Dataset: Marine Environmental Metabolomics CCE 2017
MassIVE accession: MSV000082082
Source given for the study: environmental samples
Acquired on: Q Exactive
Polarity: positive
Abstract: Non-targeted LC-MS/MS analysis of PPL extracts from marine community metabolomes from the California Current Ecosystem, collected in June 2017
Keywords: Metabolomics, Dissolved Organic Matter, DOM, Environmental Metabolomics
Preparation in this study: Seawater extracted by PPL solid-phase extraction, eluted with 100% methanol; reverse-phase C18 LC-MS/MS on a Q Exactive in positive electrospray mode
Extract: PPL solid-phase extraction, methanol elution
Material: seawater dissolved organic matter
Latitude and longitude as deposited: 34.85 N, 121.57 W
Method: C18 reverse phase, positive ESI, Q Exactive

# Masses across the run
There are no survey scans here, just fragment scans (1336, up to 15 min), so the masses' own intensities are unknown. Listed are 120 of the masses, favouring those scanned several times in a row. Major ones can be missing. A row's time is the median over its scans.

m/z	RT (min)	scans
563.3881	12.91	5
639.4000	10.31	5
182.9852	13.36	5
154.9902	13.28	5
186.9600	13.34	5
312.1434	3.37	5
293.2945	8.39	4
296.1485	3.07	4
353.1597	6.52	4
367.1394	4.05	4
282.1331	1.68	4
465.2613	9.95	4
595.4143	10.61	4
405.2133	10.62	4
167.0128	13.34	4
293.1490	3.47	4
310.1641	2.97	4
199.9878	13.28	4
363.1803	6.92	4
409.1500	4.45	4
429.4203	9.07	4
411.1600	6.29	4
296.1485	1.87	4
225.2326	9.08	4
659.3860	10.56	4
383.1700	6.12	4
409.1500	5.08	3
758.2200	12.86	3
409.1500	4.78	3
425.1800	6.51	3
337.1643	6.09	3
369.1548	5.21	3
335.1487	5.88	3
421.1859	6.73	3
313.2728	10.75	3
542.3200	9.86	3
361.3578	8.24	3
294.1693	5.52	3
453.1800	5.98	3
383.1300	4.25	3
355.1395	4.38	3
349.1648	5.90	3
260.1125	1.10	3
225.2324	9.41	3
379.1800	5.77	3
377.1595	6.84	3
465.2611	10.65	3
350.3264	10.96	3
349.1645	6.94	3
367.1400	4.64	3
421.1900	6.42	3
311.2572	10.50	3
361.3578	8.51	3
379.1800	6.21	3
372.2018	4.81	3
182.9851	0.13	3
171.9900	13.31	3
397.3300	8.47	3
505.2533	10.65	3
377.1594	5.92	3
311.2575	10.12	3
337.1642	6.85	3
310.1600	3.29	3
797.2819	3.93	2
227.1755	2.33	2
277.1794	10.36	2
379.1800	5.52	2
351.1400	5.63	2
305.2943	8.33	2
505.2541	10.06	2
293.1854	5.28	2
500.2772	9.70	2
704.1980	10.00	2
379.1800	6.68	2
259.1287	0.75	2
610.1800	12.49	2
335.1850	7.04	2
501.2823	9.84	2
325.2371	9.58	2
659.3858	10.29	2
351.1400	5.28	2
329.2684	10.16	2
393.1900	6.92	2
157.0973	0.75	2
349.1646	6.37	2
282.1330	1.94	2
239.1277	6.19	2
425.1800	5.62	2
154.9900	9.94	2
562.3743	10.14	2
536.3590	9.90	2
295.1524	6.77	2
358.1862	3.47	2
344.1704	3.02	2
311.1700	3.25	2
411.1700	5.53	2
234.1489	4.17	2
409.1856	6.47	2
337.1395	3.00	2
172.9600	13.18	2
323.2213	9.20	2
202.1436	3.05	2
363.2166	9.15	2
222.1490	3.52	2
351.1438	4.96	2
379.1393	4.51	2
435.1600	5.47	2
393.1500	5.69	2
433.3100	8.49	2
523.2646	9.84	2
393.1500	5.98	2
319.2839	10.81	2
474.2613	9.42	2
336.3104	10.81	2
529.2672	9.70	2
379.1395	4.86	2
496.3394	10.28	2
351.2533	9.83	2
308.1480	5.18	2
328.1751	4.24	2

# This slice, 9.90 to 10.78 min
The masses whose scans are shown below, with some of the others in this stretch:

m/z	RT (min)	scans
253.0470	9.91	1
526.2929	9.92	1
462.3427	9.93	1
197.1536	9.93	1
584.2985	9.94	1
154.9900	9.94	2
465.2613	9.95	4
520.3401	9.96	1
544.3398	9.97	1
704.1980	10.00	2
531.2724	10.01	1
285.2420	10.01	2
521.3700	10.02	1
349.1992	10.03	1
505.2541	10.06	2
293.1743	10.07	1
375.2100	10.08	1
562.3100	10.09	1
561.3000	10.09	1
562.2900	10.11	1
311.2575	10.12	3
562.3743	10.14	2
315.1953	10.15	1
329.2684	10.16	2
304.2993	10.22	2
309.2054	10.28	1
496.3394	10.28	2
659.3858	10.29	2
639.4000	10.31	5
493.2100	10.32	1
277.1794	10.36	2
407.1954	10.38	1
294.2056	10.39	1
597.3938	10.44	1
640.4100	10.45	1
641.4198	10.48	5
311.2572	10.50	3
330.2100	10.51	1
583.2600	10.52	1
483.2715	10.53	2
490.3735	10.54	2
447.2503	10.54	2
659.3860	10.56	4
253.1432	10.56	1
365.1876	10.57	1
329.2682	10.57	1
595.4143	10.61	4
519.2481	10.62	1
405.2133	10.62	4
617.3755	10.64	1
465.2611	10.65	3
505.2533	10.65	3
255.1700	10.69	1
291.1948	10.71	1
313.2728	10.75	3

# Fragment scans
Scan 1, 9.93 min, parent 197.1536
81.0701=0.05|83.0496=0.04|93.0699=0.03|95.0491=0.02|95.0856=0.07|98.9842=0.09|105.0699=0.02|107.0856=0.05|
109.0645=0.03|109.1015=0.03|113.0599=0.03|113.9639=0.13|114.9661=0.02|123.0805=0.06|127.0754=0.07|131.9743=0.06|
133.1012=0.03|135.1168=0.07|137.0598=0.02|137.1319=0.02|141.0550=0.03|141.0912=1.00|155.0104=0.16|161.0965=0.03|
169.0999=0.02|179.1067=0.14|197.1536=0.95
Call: C12H21O2+; most likely C12H20O2 as [M+H]+. No structure assigned. Confidence 0.86.
Peak assignments:
- 81.0701: C6H9+
- 95.0856: C7H11+
- 107.0856: C8H11+
- 123.0805: C8H11O+
- 127.0754: C7H11O2+
- 135.1168: C10H15+
- 141.0912: C8H13O2+
- 197.1536: C12H21O2+ precursor

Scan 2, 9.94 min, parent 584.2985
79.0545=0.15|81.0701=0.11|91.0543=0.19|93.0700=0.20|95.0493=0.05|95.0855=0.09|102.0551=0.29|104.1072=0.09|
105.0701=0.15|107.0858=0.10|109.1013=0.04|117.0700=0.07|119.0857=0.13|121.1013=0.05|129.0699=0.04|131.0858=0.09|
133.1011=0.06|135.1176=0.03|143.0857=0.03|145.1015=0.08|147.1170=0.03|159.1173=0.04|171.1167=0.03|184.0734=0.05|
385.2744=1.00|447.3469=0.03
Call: Ion formula probably C29H47NO9P+. Confidence 0.82.
Peak assignments:
- 79.0545: C6H7+
- 81.0701: C6H9+
- 91.0543: C7H7+
- 93.0700: C7H9+
- 95.0493: C6H7O+
- 95.0855: C7H11+
- 102.0551: C4H8NO2+
- 104.1072: C5H14NO+
- 105.0701: C8H9+
- 107.0858: C8H11+
- 117.0700: C9H9+
- 119.0857: C9H11+
- 121.1013: C9H13+
- 129.0699: C10H9+
- 131.0858: C10H11+
- 133.1011: C10H13+
- 145.1015: C11H13+
- 184.0734: C5H15NO4P+
- 385.2744: C25H37O3+

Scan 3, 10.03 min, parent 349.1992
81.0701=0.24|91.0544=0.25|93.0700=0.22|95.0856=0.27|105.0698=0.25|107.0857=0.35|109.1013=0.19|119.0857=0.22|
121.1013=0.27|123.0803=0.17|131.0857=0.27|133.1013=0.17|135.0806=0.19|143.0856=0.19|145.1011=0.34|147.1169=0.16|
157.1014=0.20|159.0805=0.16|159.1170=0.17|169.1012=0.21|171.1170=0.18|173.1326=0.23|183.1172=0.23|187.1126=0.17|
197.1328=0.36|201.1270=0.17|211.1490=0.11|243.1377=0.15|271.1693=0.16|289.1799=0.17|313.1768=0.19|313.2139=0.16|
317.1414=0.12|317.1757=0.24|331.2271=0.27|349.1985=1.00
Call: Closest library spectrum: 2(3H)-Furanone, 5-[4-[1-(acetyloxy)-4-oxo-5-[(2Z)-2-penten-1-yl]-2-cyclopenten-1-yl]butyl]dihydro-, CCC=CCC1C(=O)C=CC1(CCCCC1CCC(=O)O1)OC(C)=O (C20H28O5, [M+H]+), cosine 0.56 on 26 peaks; too weak to name it. Small ions: 173.1326 C13H17+, 171.1170 C13H15+, 169.1012 C13H13+, 159.1170 C12H15+, 157.1014 C12H13+, 147.1169 C11H15+, 145.1011 C11H13+, 143.0856 C11H11+, 135.0806 C9H11O+, 133.1013 C10H13+, 131.0857 C10H11+, 123.0803 C8H11O+, 121.1013 C9H13+, 119.0857 C9H11+, 109.1013 C8H13+, 107.0857 C8H11+, 105.0698 C8H9+, 95.0856 C7H11+, 93.0700 C7H9+, 91.0544 C7H7+, 81.0701 C6H9+.

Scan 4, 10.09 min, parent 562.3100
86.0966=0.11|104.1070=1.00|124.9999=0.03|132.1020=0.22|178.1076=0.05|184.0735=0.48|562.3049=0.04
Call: Small ions: 132.1020 C6H14NO2+, 104.1070 C5H14NO+, 86.0966 C5H12N+.

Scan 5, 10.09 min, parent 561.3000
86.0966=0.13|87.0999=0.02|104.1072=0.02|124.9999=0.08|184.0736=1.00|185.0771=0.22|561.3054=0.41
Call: Small ions: 86.0966 C5H12N+.

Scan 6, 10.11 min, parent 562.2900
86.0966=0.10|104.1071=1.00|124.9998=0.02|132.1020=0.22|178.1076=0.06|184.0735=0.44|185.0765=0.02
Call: Small ions: 132.1020 C6H14NO2+, 104.1071 C5H14NO+, 86.0966 C5H12N+.

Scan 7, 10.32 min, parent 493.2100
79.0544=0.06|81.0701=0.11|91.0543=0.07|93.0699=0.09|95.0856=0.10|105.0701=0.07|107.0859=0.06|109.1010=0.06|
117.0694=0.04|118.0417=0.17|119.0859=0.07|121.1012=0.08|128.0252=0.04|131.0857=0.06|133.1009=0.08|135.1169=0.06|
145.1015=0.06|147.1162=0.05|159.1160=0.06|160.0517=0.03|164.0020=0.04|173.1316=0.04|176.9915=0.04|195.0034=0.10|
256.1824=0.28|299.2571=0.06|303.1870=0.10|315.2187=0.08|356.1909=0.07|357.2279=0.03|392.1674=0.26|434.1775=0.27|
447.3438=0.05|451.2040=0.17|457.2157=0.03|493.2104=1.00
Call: Small ions: 145.1015 C11H13+, 135.1169 C10H15+, 133.1009 C10H13+, 131.0857 C10H11+, 121.1012 C9H13+, 119.0859 C9H11+, 117.0694 C9H9+, 109.1010 C8H13+, 107.0859 C8H11+, 105.0701 C8H9+, 95.0856 C7H11+, 93.0699 C7H9+, 91.0543 C7H7+, 81.0701 C6H9+, 79.0544 C6H7+.

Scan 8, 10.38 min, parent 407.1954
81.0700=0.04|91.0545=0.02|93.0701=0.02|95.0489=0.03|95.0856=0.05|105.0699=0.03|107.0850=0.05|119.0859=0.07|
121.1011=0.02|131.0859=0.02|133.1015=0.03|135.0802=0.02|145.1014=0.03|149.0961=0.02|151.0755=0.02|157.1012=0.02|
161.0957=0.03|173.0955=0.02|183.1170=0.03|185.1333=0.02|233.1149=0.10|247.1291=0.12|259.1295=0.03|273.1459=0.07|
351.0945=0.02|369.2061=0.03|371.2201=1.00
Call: C21H33ClNaO4+; most likely C21H33ClO4 as [M+Na]+. No structure assigned. Confidence 0.82.
Peak assignments:
- 95.0856: C7H11+
- 107.0850: C8H11+
- 119.0859: C9H11+
- 233.1149: C12H18NaO3+
- 273.1459: C15H22NaO3+
- 371.2201: C21H32NaO4+

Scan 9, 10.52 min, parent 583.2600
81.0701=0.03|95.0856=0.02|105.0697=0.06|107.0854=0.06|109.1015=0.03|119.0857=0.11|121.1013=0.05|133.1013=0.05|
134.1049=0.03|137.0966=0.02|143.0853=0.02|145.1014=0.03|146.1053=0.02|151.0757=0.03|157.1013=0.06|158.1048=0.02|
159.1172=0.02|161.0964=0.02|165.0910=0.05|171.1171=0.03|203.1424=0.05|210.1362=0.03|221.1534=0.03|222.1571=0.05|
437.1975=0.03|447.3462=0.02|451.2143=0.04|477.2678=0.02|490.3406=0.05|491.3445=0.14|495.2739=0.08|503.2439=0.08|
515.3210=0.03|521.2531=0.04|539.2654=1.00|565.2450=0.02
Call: Small ions: 157.1013 C12H13+, 121.1013 C9H13+, 119.0857 C9H11+, 107.0854 C8H11+, 105.0697 C8H9+.

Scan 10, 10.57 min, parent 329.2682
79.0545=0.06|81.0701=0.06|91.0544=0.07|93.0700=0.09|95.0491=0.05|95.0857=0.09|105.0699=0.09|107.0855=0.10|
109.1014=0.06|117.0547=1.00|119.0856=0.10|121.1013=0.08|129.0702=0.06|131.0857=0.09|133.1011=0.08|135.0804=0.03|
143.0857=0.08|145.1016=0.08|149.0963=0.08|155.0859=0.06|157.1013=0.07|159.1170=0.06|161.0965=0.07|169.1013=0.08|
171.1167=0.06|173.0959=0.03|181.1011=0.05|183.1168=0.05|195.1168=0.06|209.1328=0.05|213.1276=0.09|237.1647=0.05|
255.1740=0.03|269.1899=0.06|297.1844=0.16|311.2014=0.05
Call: Ion formula probably C19H37O4+.
Peak assignments:
- 79.0545: C6H7+
- 81.0701: C6H9+
- 91.0544: C7H7+
- 93.0700: C7H9+
- 95.0491: C6H7O+
- 95.0857: C7H11+
- 105.0699: C8H9+
- 107.0855: C8H11+
- 109.1014: C8H13+
- 117.0547: C5H9O3+
- 119.0856: C9H11+
- 121.1013: C9H13+
- 129.0702: C10H9+
- 131.0857: C10H11+
- 133.1011: C10H13+
- 143.0857: C11H11+
- 145.1016: C11H13+
- 149.0963: C10H13O+
- 157.1013: C12H13+
- 159.1170: C12H15+
- 161.0965: C11H13O+
- 171.1167: C13H15+

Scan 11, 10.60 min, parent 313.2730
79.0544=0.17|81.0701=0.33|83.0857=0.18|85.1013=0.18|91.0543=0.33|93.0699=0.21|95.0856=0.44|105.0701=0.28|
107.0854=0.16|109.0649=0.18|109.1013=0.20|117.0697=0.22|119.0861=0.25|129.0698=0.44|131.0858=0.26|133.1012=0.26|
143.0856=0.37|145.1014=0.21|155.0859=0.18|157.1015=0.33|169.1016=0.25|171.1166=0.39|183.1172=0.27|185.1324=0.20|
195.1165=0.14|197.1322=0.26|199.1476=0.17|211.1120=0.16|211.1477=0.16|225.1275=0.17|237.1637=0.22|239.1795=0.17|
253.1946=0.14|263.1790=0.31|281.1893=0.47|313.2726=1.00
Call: Ion formula probably C19H37O3+. A better scan would help confirm this.

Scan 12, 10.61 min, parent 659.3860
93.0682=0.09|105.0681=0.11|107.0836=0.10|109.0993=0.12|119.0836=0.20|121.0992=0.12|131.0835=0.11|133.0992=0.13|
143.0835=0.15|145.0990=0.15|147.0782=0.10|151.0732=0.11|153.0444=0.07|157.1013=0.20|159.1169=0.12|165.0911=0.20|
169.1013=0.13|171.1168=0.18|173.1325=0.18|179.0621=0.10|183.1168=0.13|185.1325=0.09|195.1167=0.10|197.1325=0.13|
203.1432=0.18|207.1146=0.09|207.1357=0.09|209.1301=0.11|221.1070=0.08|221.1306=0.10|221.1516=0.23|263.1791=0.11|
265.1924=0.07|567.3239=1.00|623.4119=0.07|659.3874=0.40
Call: Small ions: 173.1325 C13H17+, 171.1168 C13H15+, 169.1013 C13H13+, 159.1169 C12H15+, 157.1013 C12H13+.

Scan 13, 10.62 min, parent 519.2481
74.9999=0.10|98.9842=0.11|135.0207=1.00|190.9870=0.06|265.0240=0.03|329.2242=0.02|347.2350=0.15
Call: Ranked ion formulas (unconfirmed): C26H41NaO7P+, score 0.39; C21H45O10P2+, score 0.31; C23H45KO8P+, score 0.08.

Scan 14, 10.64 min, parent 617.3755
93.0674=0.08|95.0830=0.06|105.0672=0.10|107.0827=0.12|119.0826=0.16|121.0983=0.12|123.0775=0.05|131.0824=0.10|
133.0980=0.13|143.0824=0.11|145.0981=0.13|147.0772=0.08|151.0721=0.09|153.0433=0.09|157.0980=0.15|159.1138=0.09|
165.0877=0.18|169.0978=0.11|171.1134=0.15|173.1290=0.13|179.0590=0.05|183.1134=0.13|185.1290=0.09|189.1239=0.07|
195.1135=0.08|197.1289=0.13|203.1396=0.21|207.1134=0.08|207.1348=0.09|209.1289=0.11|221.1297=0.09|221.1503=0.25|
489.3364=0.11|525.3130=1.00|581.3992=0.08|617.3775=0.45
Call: Small ions: 173.1290 C8H17N2O2+, 171.1134 C8H15N2O2+, 169.0978 C8H13N2O2+.

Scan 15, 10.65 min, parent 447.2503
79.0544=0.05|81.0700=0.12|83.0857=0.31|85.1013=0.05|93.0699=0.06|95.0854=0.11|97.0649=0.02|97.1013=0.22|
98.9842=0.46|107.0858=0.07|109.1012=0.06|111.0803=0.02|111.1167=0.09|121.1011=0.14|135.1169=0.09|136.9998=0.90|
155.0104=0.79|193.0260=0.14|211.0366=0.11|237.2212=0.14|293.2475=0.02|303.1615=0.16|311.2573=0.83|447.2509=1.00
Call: Ion formula probably C22H40O7P+. Confidence 0.78. Likely class: Glycerophospholipids.
Peak assignments:
- 79.0544: C6H7+
- 81.0700: C6H9+
- 83.0857: C6H11+
- 85.1013: C6H13+
- 93.0699: C7H9+
- 95.0854: C7H11+
- 97.1013: C7H13+
- 98.9842: H4O4P+
- 107.0858: C8H11+
- 109.1012: C8H13+
- 111.1167: C8H15+
- 121.1011: C9H13+
- 135.1169: C10H15+
- 136.9998: C3H6O4P+
- 155.0104: C3H8O5P+
- 193.0260: C6H10O5P+
- 211.0366: C6H12O6P+
- 237.2212: C16H29O+
- 311.2573: C19H35O3+
- 447.2509: C22H40O7P+ precursor

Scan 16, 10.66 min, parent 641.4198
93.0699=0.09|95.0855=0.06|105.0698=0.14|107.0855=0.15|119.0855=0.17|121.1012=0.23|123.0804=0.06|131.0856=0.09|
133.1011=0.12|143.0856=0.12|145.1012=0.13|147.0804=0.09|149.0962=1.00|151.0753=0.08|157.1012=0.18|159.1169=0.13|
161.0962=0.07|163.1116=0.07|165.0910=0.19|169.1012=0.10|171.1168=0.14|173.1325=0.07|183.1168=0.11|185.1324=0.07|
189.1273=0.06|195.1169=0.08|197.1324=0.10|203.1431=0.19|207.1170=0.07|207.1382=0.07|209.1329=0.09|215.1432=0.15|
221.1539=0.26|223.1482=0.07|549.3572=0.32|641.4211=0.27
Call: The ion is C42H57O5+. Confidence 0.95. Likely class: Prenol lipids.
Peak assignments:
- 93.0699: C7H9+
- 95.0855: C7H11+
- 105.0698: C8H9+
- 107.0855: C8H11+
- 119.0855: C9H11+
- 121.1012: C9H13+
- 123.0804: C8H11O+
- 131.0856: C10H11+
- 133.1011: C10H13+
- 143.0856: C11H11+
- 145.1012: C11H13+
- 147.0804: C10H11O+
- 149.0962: C10H13O+
- 151.0753: C9H11O2+
- 157.1012: C12H13+
- 159.1169: C12H15+
- 161.0962: C11H13O+
- 163.1116: C11H15O+
- 165.0910: C10H13O2+
- 169.1012: C13H13+
- 171.1168: C13H15+
- 173.1325: C13H17+
- 183.1168: C14H15+
- 185.1324: C14H17+
- 189.1273: C13H17O+
- 195.1169: C15H15+
- 197.1324: C15H17+
- 203.1431: C14H19O+
- 207.1170: C16H15+
- 207.1382: C13H19O2+
- 209.1329: C16H17+
- 215.1432: C15H19O+
- 221.1539: C14H21O2+
- 223.1482: C17H19+
- 549.3572: C35H49O5+
- 641.4211: C42H57O5+ precursor
Ranked candidates for C42H58O6 [M+H-H2O]+:
- Fucoxanthin, CC(=O)OC1CC(C)(C)C(=C=CC(C)=CC=CC(C)=CC=CC=C(C)C=CC=C(C)C(=O)CC23OC2(C)CC(O)CC3(C)C)C(C)(O)C1 (23%)
- not listed (77%)

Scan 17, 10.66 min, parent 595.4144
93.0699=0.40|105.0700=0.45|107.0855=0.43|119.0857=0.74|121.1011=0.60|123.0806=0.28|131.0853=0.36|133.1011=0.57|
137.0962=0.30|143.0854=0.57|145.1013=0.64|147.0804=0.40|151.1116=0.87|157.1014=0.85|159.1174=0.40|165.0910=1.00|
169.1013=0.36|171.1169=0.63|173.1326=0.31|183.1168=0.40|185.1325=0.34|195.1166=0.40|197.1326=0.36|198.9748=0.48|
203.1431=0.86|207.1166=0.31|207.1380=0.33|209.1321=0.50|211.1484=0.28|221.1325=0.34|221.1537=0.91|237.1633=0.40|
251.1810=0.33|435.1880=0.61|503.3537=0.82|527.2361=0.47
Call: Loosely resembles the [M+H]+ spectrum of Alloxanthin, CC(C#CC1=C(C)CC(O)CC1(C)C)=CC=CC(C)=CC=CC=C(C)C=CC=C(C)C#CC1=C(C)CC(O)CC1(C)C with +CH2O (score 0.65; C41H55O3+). Ranked ion formulas (unconfirmed): C41H55O3+, score 0.61. If right, neutral C41H54O3, [M+H]+. Assuming C41H55O3+: peaks explained: 503.3537 C34H47O3+, 237.1633 C18H21+, 221.1537 C14H21O2+, 221.1325 C17H17+, 211.1484 C16H19+, 209.1321 C16H17+, 207.1380 C13H19O2+, 207.1166 C16H15+, 203.1431 C14H19O+, 197.1326 C15H17+, 195.1166 C15H15+, 185.1325 C14H17+, 183.1168 C14H15+, 173.1326 C13H17+, 171.1169 C13H15+, 169.1013 C13H13+, 165.0910 C10H13O2+, 159.1174 C12H15+, 157.1014 C12H13+, 151.1116 C10H15O+, 147.0804 C10H11O+, 145.1013 C11H13+, 143.0854 C11H11+, 137.0962 C9H13O+, 133.1011 C10H13+, 131.0853 C10H11+, 123.0806 C8H11O+, 121.1011 C9H13+, 119.0857 C9H11+, 107.0855 C8H11+, 105.0700 C8H9+, 93.0699 C7H9+.

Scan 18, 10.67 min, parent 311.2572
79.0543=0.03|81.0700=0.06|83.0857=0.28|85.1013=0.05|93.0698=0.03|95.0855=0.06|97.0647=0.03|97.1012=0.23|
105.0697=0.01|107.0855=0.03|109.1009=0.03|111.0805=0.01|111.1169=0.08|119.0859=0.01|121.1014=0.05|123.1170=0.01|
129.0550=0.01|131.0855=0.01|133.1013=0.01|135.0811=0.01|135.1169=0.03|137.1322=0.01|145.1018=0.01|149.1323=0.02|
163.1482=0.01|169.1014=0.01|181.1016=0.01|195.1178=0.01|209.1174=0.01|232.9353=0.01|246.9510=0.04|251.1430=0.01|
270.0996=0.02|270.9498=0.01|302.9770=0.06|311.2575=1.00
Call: A weak lead: MG 16:1, C19H36O4, [M+H-H2O]+. Confidence 0.77.
Peak assignments:
- 79.0543: C6H7+
- 81.0700: C6H9+
- 83.0857: C6H11+
- 85.1013: C6H13+
- 93.0698: C7H9+
- 95.0855: C7H11+
- 97.0647: C6H9O+
- 97.1012: C7H13+
- 107.0855: C8H11+
- 109.1009: C8H13+
- 111.0805: C7H11O+
- 111.1169: C8H15+
- 121.1014: C9H13+
- 123.1170: C9H15+
- 129.0550: C6H9O3+
- 135.1169: C10H15+
- 149.1323: C11H17+
- 311.2575: C19H35O3+ precursor

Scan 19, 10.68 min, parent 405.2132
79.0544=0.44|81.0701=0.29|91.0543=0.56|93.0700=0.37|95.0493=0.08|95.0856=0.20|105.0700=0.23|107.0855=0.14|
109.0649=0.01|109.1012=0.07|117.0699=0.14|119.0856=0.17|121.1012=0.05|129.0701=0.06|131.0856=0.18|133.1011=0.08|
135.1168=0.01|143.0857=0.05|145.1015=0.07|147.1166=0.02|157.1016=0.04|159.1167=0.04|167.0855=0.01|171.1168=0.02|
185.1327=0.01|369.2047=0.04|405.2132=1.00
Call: Ranked ion formulas (unconfirmed): C19H33O9+, score 0.21. Small ions: 159.1167 C12H15+, 157.1016 C12H13+, 145.1015 C11H13+, 143.0857 C11H11+, 133.1011 C10H13+, 131.0856 C10H11+, 129.0701 C10H9+, 121.1012 C9H13+, 119.0856 C9H11+, 117.0699 C9H9+, 109.1012 C8H13+, 107.0855 C8H11+, 105.0700 C8H9+, 95.0856 C7H11+, 95.0493 C6H7O+, 93.0700 C7H9+, 91.0543 C7H7+, 81.0701 C6H9+, 79.0544 C6H7+.

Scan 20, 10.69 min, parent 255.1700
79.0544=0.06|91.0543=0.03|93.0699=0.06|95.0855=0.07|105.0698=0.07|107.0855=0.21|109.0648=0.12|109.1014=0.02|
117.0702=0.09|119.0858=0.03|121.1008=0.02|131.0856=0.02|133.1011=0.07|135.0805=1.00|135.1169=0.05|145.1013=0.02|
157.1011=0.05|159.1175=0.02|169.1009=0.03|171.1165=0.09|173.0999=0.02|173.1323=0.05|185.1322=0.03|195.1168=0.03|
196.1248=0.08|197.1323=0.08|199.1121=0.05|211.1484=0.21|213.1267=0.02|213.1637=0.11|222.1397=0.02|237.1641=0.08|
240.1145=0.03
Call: Ranked ion formulas (unconfirmed): C13H23N2O3+, score 0.32. Small ions: 173.1323 C13H17+, 135.1169 C10H15+, 135.0805 C9H11O+, 133.1011 C10H13+, 109.0648 C7H9O+, 107.0855 C8H11+, 105.0698 C8H9+, 95.0855 C7H11+, 93.0699 C7H9+, 79.0544 C6H7+.

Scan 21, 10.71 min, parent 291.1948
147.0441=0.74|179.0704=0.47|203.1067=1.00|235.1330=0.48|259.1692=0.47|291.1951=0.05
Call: Tentatively COC(=O)C=Cc1cc(C(C)(C)C)c(O)c(C(C)(C)C)c1 (C18H26O3, [M+H]+). Confidence 0.58. Likely class: Cinnamic acids and derivatives.
Peak assignments:
- 147.0441: C9H7O2+
- 179.0704: C10H11O3+
- 203.1067: C13H15O2+
- 235.1330: C14H19O3+
- 259.1692: C17H23O2+
- 291.1951: C18H27O3+ precursor
Ranked candidates for C18H26O3 [M+H]+:
- COC(=O)C=Cc1cc(C(C)(C)C)c(O)c(C(C)(C)C)c1 (58%)
- COC(=O)C=Cc1cc(C(C)(C)C)cc(C(C)(C)C)c1O (9%)
- not listed (33%)

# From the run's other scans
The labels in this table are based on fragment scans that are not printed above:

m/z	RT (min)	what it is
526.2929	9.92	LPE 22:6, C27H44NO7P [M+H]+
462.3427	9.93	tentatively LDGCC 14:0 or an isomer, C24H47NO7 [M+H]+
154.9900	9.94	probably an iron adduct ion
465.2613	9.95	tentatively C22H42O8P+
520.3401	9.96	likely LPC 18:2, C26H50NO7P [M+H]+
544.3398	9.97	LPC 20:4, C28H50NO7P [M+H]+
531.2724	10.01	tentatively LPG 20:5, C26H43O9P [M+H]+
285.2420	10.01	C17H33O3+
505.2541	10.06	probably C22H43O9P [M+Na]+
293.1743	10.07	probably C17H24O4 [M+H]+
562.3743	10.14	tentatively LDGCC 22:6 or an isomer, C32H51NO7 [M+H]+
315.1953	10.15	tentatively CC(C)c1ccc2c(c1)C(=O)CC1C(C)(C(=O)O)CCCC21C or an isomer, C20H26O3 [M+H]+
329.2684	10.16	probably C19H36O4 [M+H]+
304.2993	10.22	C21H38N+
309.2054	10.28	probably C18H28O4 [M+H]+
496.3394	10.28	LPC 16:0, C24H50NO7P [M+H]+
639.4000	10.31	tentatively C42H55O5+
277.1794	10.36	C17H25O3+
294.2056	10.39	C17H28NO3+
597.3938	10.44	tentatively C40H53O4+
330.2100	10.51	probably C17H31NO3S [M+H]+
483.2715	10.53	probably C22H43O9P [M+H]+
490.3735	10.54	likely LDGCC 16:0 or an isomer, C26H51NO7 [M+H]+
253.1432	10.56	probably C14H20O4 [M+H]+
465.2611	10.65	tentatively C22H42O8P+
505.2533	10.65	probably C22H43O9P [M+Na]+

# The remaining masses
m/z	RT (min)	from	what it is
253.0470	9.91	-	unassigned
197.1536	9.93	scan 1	probably C12H20O2 [M+H]+
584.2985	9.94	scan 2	tentatively C29H47NO9P+
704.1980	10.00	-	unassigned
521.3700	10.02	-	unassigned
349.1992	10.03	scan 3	unassigned
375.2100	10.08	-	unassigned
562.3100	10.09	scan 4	unassigned
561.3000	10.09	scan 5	unassigned
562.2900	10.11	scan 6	unassigned
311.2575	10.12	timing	probably [M+H-H2O]+ of the molecule that gives 329.2684 (C19H36O4)
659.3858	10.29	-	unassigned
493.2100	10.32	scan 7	unassigned
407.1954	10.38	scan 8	probably C21H33ClO4 [M+Na]+
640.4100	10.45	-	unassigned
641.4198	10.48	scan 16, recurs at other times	C42H57O5+ (perhaps background, or a peak's tail)
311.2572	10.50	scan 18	tentatively MG 16:1, C19H36O4 [M+H-H2O]+
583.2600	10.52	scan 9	unassigned
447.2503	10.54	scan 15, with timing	probably [M+H-2H2O]+ of the molecule that gives 483.2715 (C22H43O9P)
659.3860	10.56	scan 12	unassigned
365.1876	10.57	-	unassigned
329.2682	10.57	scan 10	tentatively C19H37O4+
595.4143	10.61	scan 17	unassigned
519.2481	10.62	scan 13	unassigned
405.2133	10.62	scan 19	unassigned
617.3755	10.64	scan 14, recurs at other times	unassigned (perhaps background, or a peak's tail)
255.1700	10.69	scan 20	unassigned
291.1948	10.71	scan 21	tentatively COC(=O)C=Cc1cc(C(C)(C)C)c(O)c(C(C)(C)C)c1, C18H26O3 [M+H]+, usually a lab contaminant
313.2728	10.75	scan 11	tentatively C19H37O3+

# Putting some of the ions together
- At 10.16 min, 2 masses probably come from one molecule, C19H36O4: 329.2684 [M+H]+ and 311.2575 [M+H-H2O]+.
- At 10.53 min, 2 masses probably come from one molecule, C22H43O9P: 483.2715 [M+H]+ and 447.2503 [M+H-2H2O]+.